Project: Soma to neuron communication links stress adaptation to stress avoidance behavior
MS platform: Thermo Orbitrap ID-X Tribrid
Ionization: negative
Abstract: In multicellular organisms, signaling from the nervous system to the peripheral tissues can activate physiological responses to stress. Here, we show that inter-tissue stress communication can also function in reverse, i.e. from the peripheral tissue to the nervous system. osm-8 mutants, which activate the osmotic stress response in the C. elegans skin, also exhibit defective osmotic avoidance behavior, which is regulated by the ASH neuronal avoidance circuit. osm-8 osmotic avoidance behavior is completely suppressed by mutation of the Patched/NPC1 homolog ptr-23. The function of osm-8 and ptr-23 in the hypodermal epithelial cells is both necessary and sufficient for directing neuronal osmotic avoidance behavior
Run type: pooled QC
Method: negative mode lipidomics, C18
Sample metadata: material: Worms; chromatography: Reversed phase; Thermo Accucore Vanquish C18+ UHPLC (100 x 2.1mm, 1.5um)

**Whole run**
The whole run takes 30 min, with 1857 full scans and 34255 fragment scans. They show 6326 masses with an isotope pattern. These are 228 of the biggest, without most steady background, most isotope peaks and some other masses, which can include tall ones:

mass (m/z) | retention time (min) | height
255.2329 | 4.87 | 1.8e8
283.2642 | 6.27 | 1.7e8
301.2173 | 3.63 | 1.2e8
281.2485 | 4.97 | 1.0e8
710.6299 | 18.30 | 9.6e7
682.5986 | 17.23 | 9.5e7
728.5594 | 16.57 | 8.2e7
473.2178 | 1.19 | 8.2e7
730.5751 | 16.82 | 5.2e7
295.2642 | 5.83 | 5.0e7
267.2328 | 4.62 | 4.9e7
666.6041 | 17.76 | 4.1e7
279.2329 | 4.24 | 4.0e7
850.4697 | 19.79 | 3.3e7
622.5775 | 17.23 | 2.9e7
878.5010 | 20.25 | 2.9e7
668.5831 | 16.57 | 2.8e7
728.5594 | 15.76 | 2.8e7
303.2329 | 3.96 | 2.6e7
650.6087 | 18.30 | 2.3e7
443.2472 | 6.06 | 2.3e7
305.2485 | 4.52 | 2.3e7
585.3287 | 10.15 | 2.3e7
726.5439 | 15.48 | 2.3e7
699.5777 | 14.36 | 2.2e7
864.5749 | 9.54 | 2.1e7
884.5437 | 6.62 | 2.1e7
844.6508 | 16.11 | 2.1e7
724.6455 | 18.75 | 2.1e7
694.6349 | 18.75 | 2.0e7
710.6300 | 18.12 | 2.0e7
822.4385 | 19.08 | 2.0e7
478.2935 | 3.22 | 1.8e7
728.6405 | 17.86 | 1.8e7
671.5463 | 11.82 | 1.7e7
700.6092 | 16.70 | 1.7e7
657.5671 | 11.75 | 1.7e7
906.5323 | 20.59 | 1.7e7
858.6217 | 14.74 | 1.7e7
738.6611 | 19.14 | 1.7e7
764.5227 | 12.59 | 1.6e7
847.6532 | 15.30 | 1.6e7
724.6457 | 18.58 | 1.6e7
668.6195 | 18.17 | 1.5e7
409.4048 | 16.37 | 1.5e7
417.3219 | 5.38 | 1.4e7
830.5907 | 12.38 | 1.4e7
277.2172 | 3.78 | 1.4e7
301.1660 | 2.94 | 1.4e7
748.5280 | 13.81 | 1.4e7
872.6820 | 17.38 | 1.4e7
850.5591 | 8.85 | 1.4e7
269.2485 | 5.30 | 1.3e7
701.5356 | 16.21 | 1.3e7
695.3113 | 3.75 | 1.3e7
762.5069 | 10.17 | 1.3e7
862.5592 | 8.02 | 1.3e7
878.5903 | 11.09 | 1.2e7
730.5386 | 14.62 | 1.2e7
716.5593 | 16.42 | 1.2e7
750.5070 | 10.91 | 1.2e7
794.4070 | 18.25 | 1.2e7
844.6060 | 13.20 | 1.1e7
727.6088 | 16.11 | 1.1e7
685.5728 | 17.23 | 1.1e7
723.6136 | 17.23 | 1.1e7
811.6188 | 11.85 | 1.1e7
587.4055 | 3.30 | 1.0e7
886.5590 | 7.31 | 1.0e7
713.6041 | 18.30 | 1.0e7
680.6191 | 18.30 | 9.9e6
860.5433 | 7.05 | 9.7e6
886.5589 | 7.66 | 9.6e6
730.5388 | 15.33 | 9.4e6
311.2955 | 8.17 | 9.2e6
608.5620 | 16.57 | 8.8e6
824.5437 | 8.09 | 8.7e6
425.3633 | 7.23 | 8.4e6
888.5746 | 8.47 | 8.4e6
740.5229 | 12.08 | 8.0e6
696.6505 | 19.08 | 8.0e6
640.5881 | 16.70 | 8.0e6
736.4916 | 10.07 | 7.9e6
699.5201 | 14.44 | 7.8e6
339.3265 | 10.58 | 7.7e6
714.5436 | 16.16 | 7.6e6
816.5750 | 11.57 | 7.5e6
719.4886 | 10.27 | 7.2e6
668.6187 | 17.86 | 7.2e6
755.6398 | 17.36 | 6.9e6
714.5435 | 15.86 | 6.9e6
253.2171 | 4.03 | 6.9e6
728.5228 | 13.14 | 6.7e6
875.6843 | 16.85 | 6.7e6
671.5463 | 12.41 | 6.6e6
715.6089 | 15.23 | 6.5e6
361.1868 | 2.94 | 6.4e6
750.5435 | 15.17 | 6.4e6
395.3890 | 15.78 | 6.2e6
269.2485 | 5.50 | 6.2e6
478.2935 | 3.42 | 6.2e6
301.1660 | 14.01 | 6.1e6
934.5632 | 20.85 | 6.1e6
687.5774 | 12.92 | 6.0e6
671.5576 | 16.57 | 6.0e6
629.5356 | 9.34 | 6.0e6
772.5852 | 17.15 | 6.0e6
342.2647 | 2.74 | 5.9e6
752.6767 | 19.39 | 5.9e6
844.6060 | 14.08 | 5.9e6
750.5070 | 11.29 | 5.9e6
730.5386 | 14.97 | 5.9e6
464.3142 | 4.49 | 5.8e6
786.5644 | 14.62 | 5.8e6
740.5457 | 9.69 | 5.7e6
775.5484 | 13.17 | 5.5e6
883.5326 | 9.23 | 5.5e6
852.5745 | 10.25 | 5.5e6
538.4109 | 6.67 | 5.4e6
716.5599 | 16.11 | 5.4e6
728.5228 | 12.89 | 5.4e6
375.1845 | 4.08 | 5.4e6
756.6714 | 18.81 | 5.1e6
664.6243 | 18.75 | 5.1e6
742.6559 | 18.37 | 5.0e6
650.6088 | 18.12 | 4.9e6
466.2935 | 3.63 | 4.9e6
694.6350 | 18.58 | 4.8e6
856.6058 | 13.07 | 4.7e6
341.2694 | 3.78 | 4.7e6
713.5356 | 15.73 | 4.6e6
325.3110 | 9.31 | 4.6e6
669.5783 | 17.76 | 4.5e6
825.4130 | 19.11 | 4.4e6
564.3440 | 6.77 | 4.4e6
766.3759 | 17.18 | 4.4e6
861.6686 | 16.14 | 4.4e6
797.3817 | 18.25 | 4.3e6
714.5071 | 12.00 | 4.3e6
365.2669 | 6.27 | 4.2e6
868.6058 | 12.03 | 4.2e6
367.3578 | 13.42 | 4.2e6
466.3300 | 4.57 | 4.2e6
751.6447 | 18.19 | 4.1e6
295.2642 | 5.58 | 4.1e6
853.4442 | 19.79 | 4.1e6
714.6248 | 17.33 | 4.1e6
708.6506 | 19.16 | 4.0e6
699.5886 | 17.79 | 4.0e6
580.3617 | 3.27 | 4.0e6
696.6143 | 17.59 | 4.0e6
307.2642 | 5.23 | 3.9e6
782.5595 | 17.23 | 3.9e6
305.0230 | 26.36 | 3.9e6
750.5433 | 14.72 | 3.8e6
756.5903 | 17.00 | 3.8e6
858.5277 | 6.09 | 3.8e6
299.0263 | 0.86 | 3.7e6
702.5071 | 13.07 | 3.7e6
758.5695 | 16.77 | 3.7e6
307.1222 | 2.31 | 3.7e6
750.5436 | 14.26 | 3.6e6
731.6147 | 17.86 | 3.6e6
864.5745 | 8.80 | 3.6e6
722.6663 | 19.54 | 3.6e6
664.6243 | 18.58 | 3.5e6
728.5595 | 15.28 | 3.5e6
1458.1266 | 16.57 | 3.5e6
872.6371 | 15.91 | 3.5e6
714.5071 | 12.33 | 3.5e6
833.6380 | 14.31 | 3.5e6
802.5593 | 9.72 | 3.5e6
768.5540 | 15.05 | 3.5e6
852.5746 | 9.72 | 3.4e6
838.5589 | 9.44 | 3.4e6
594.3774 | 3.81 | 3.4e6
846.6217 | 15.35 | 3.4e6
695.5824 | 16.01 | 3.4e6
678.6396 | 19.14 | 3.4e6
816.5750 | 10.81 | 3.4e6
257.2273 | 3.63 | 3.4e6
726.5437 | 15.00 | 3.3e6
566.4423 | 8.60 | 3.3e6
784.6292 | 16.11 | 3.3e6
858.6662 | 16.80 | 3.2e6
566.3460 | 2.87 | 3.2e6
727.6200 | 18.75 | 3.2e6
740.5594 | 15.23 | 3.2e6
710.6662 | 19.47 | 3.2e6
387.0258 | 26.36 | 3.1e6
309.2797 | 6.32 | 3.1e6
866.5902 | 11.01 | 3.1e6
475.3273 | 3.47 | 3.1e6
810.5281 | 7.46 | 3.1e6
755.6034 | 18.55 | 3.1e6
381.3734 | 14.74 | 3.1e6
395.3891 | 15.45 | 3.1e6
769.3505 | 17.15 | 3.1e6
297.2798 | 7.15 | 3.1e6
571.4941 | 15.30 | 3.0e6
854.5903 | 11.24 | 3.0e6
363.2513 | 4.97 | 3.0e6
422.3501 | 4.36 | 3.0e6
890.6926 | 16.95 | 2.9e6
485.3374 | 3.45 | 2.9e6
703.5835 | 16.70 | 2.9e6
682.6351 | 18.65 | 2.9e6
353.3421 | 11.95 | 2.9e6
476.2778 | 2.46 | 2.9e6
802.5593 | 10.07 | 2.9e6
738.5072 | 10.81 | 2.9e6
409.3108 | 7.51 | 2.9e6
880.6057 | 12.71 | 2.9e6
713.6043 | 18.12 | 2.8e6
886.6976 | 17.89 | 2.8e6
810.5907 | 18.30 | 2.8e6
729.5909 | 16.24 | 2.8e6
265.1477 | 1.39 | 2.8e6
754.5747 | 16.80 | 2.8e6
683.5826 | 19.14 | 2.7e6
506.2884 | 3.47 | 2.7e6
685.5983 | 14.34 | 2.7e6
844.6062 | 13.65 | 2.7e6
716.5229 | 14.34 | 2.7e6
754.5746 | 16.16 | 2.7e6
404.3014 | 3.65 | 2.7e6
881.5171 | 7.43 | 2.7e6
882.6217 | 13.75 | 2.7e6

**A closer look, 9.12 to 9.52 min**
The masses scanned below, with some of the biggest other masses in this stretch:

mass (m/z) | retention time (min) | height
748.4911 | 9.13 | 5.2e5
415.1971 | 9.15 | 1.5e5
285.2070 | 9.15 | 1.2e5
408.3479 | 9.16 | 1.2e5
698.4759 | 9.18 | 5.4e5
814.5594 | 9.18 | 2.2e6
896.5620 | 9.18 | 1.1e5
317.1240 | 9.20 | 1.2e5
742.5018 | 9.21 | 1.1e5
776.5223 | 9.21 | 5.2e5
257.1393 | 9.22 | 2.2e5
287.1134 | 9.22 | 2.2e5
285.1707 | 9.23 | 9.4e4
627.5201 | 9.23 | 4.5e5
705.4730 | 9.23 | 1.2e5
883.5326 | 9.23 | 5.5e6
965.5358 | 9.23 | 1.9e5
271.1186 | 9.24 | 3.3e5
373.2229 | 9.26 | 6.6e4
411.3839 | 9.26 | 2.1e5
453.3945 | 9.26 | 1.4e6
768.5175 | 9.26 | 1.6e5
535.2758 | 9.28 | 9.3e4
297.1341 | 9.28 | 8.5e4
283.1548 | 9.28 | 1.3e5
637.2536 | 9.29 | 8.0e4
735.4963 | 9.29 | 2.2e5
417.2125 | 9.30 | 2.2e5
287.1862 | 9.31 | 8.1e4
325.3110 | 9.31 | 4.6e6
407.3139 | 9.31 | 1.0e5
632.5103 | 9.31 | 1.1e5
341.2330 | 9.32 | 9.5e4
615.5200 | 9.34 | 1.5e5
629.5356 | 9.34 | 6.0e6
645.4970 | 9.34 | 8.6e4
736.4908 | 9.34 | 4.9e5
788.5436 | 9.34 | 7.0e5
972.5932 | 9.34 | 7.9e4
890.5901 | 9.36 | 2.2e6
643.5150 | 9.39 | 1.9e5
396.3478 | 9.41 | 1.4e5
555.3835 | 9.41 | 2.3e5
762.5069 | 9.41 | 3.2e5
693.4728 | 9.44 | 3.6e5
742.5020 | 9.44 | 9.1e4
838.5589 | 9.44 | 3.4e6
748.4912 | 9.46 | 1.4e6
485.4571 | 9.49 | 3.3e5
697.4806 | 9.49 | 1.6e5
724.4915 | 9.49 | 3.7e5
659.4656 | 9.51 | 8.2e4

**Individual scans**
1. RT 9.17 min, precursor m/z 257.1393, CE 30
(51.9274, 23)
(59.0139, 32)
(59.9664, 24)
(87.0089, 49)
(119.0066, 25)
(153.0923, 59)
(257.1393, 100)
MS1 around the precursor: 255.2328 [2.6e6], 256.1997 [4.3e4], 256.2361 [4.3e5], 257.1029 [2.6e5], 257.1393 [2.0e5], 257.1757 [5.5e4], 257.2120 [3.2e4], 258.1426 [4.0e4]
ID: Fragment formulas: 153.0923 C9H13O2-, 87.0089 C3H3O3-, 59.0139 C2H3O2-. Tentative composition C13H21O5-. The spectrum may be mixed.

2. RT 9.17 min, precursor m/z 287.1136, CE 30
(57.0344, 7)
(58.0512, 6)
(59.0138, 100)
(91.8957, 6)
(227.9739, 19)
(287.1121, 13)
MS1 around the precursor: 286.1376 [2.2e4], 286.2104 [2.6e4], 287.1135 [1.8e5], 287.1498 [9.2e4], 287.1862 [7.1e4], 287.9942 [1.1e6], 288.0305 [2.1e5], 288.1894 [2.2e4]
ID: Assigned product ions: 59.0138 C2H3O2-, 57.0344 C3H5O-. Tentative composition C13H19O7-. The spectrum may be mixed.

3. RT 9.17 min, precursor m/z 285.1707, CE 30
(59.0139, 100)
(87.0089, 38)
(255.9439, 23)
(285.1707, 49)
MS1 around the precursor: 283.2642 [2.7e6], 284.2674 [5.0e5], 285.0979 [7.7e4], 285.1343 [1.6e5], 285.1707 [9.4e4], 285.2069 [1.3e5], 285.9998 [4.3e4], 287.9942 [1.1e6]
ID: Fragment formulas: 87.0089 C3H3O3-, 59.0139 C2H3O2-. Tentative composition C15H25O5-. The spectrum may be mixed.

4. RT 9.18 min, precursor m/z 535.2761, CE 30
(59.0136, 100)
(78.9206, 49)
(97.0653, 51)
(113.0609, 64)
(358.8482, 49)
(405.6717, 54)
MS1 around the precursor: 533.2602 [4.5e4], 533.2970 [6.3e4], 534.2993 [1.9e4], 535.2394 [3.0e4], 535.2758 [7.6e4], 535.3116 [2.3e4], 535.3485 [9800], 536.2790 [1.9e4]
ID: Tentative composition C25H43O12-. This ion alone may not settle the call.

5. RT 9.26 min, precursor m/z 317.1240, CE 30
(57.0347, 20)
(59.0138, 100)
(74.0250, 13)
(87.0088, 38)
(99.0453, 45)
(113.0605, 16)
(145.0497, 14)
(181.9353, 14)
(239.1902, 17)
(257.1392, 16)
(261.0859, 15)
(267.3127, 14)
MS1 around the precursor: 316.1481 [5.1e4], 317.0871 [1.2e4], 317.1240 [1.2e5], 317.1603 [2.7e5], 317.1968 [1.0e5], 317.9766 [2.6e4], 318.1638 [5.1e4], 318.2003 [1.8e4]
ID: Ion formula C14H21O8-; adduct and structure open. This scan alone may not settle the call. The spectrum may be mixed.

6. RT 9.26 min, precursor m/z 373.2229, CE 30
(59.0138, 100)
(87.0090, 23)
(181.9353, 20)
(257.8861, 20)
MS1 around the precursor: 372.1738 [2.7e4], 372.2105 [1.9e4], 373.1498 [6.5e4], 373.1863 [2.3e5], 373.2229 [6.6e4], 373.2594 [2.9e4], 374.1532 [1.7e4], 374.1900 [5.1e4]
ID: Tentative composition C19H33O7-. The spectrum may be mixed.

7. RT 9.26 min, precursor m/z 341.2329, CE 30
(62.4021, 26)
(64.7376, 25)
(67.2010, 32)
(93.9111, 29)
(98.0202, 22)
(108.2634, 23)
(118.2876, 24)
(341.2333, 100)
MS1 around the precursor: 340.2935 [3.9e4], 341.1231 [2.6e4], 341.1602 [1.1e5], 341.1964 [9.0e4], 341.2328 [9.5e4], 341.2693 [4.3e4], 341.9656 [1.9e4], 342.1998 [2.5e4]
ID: Ion formula C19H33O5-; adduct and structure open. This scan alone may not settle the call. Some main peaks are unassigned, so the spectrum may be mixed. The spectrum may be mixed.

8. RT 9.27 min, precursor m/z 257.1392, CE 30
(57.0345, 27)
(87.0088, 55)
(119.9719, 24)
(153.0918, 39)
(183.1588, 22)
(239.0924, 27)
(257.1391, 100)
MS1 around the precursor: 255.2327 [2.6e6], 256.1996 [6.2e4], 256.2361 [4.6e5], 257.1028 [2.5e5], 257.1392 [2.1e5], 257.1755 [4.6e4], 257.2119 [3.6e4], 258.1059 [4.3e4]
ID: Peaks explained: 153.0918 C9H13O2-, 87.0088 C3H3O3-, 57.0345 C3H5O-. Tentative composition C13H21O5-. The spectrum may be mixed.

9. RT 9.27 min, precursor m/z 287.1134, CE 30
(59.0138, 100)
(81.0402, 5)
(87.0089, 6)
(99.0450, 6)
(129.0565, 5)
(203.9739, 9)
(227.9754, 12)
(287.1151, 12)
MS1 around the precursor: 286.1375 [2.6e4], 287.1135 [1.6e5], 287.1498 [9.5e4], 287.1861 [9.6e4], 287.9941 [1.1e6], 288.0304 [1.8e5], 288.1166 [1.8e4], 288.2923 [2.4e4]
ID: Assigned product ions: 129.0565 C6H9O3-, 99.0450 C5H7O2-, 87.0089 C3H3O3-, 59.0138 C2H3O2-. Tentative composition C13H19O7-. The spectrum may be mixed.

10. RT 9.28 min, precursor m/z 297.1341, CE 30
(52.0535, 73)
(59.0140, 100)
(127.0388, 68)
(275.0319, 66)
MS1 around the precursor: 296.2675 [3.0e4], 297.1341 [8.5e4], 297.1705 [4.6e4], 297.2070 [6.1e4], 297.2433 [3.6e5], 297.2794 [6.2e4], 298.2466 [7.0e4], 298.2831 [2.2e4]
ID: Tentative composition C15H21O6-. The spectrum may be mixed.

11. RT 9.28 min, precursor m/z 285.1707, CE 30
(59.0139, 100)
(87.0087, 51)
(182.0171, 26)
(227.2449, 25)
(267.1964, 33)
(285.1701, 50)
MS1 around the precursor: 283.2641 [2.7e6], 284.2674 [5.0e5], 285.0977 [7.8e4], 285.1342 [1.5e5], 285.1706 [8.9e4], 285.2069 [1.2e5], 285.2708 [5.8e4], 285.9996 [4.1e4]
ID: Fragment formulas: 87.0087 C3H3O3-, 59.0139 C2H3O2-. Tentative composition C15H25O5-. The spectrum may be mixed.

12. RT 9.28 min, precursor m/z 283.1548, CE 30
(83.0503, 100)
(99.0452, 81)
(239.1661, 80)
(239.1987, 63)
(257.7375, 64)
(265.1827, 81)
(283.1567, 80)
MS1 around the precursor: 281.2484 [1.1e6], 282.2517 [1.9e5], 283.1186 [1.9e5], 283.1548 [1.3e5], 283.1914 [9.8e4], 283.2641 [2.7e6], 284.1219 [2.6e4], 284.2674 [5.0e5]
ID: Neutral losses: CO2 to 239.1661. Ion formula C15H23O5-; adduct and structure open. This scan alone may not settle the call. The spectrum may be mixed.

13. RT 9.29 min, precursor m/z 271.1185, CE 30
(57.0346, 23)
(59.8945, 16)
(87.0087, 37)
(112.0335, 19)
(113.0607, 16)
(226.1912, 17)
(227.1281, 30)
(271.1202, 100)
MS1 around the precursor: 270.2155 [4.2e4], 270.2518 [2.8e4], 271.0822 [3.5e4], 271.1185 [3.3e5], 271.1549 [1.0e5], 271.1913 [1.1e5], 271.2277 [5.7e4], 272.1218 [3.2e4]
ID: Neutral losses: CO2 to 227.1281. Tentative composition C13H19O6-. This scan alone may not settle the call.

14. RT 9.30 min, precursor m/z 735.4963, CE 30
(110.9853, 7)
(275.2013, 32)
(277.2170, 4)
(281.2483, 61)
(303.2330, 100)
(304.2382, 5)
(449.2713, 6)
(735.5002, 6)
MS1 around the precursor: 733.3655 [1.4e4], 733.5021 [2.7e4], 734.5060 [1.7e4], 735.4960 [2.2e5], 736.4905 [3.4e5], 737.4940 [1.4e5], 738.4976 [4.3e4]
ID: Peaks explained: 303.2330 C20H31O2-, 281.2483 C18H33O2-, 277.2170 C18H29O2-, 275.2013 C18H27O2-, 110.9853 CH4O4P-. Ion C42H72O8P-, likely [M-H]- of C42H73O8P; structure open. Likely class: Glycerophospholipids.
Candidates for C42H73O8P [M-H]-, with the chance of each:
  CCC=CCC=CCC=CCC=CCCCCCCC(=O)OC(COC(=O)CCCCCCCC=CCCCCCCCC)COP(=O)(O)OC: 0.47
  CCC=CCC=CCC=CCC=CCCCCC(=O)OC(COC(=O)CCCCCCCCCC=CCCCCCCCC)COP(=O)(O)OC: 0.03
  other: 0.50

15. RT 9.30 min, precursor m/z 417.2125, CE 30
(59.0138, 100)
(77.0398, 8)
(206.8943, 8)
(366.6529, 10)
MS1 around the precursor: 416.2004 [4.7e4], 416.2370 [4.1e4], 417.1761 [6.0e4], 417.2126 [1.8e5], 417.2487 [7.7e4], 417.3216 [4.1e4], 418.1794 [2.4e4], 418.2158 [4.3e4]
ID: Fragment formulas: 77.0398 C6H5-, 59.0138 C2H3O2-. Tentative composition C20H33O9-. The spectrum may be mixed.

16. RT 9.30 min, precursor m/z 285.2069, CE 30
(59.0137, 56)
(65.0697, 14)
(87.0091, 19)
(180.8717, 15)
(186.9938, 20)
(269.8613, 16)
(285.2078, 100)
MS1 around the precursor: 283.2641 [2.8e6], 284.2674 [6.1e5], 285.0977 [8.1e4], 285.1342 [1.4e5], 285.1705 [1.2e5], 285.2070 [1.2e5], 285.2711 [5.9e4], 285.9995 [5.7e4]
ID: Assigned product ions: 87.0091 C3H3O3-, 59.0137 C2H3O2-. Tentative composition C16H29O4-. The spectrum may be mixed.

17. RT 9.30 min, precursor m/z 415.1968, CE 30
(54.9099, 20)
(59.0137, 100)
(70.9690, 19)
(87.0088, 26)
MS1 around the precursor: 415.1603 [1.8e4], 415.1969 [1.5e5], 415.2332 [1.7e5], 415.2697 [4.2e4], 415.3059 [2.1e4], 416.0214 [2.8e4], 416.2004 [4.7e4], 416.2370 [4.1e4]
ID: Fragments: 87.0088 C3H3O3-, 59.0137 C2H3O2-. Tentative composition C20H31O9-. The spectrum may be mixed.

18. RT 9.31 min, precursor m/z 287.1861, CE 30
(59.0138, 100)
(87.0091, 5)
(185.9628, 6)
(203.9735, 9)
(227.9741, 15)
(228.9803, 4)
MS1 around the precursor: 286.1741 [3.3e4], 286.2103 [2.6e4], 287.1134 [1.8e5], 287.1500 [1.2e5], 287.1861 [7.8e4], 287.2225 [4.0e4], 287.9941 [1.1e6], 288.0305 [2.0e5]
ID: Ion formula C15H27O5-; adduct and structure open. This scan alone may not settle the call. The spectrum may be mixed.

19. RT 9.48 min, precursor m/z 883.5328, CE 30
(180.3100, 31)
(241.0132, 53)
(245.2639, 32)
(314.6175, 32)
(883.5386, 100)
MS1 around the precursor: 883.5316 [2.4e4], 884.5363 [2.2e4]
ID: Ion formula C47H80O13P-; adduct and structure open. This scan alone may not settle the call.

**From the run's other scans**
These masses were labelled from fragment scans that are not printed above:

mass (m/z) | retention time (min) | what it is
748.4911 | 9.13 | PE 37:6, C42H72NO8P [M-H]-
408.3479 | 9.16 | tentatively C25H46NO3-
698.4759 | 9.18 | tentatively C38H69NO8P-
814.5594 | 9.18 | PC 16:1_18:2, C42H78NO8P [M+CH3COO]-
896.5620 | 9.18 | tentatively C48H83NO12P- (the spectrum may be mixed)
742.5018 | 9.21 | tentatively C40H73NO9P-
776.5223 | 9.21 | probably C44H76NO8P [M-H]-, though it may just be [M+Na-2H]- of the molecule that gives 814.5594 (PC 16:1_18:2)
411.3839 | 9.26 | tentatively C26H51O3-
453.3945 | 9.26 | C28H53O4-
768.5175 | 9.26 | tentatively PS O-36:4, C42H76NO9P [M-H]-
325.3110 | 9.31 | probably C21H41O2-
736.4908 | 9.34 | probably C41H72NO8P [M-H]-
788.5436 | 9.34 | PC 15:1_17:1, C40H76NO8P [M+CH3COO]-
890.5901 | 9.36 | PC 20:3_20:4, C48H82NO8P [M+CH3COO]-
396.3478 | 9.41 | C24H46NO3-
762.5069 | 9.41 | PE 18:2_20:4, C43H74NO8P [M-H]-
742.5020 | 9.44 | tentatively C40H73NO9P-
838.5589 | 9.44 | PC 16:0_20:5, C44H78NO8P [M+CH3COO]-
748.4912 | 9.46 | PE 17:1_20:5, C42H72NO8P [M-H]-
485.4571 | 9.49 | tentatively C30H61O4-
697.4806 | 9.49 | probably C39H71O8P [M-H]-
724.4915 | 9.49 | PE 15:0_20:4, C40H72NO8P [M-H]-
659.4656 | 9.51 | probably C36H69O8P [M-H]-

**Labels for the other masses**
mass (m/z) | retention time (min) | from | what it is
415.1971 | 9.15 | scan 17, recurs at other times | tentatively C20H31O9- (the spectrum may be mixed) (perhaps background, or a peak's tail)
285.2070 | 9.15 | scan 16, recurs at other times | tentatively C16H29O4- (the spectrum may be mixed) (perhaps background, or a peak's tail)
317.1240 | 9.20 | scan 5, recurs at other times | probably C14H21O8- (the spectrum may be mixed) (perhaps background, or a peak's tail)
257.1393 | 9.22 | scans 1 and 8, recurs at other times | tentatively C13H21O5- (the spectrum may be mixed) (perhaps background, or a peak's tail)
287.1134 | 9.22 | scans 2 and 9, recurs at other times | tentatively C13H19O7- (the spectrum may be mixed) (perhaps background, or a peak's tail)
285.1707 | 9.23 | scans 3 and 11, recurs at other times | tentatively C15H25O5- (the spectrum may be mixed) (perhaps background, or a peak's tail)
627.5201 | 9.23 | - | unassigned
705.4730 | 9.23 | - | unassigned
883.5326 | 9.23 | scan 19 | probably C47H80O13P-
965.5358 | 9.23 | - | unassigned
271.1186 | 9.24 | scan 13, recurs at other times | tentatively C13H19O6- (perhaps background, or a peak's tail)
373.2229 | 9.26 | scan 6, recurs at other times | tentatively C19H33O7- (the spectrum may be mixed) (perhaps background, or a peak's tail)
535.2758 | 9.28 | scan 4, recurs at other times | tentatively C25H43O12- (perhaps background, or a peak's tail)
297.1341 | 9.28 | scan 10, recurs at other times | tentatively C15H21O6- (the spectrum may be mixed) (perhaps background, or a peak's tail)
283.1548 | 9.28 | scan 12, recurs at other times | probably C15H23O5- (the spectrum may be mixed) (perhaps background, or a peak's tail)
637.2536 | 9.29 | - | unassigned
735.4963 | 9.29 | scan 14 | probably C42H73O8P [M-H]-
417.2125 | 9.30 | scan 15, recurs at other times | tentatively C20H33O9- (the spectrum may be mixed) (perhaps background, or a peak's tail)
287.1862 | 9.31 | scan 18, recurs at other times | probably C15H27O5- (the spectrum may be mixed) (perhaps background, or a peak's tail)
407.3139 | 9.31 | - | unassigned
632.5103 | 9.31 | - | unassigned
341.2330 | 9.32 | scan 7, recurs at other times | probably C19H33O5- (the spectrum may be mixed) (perhaps background, or a peak's tail)
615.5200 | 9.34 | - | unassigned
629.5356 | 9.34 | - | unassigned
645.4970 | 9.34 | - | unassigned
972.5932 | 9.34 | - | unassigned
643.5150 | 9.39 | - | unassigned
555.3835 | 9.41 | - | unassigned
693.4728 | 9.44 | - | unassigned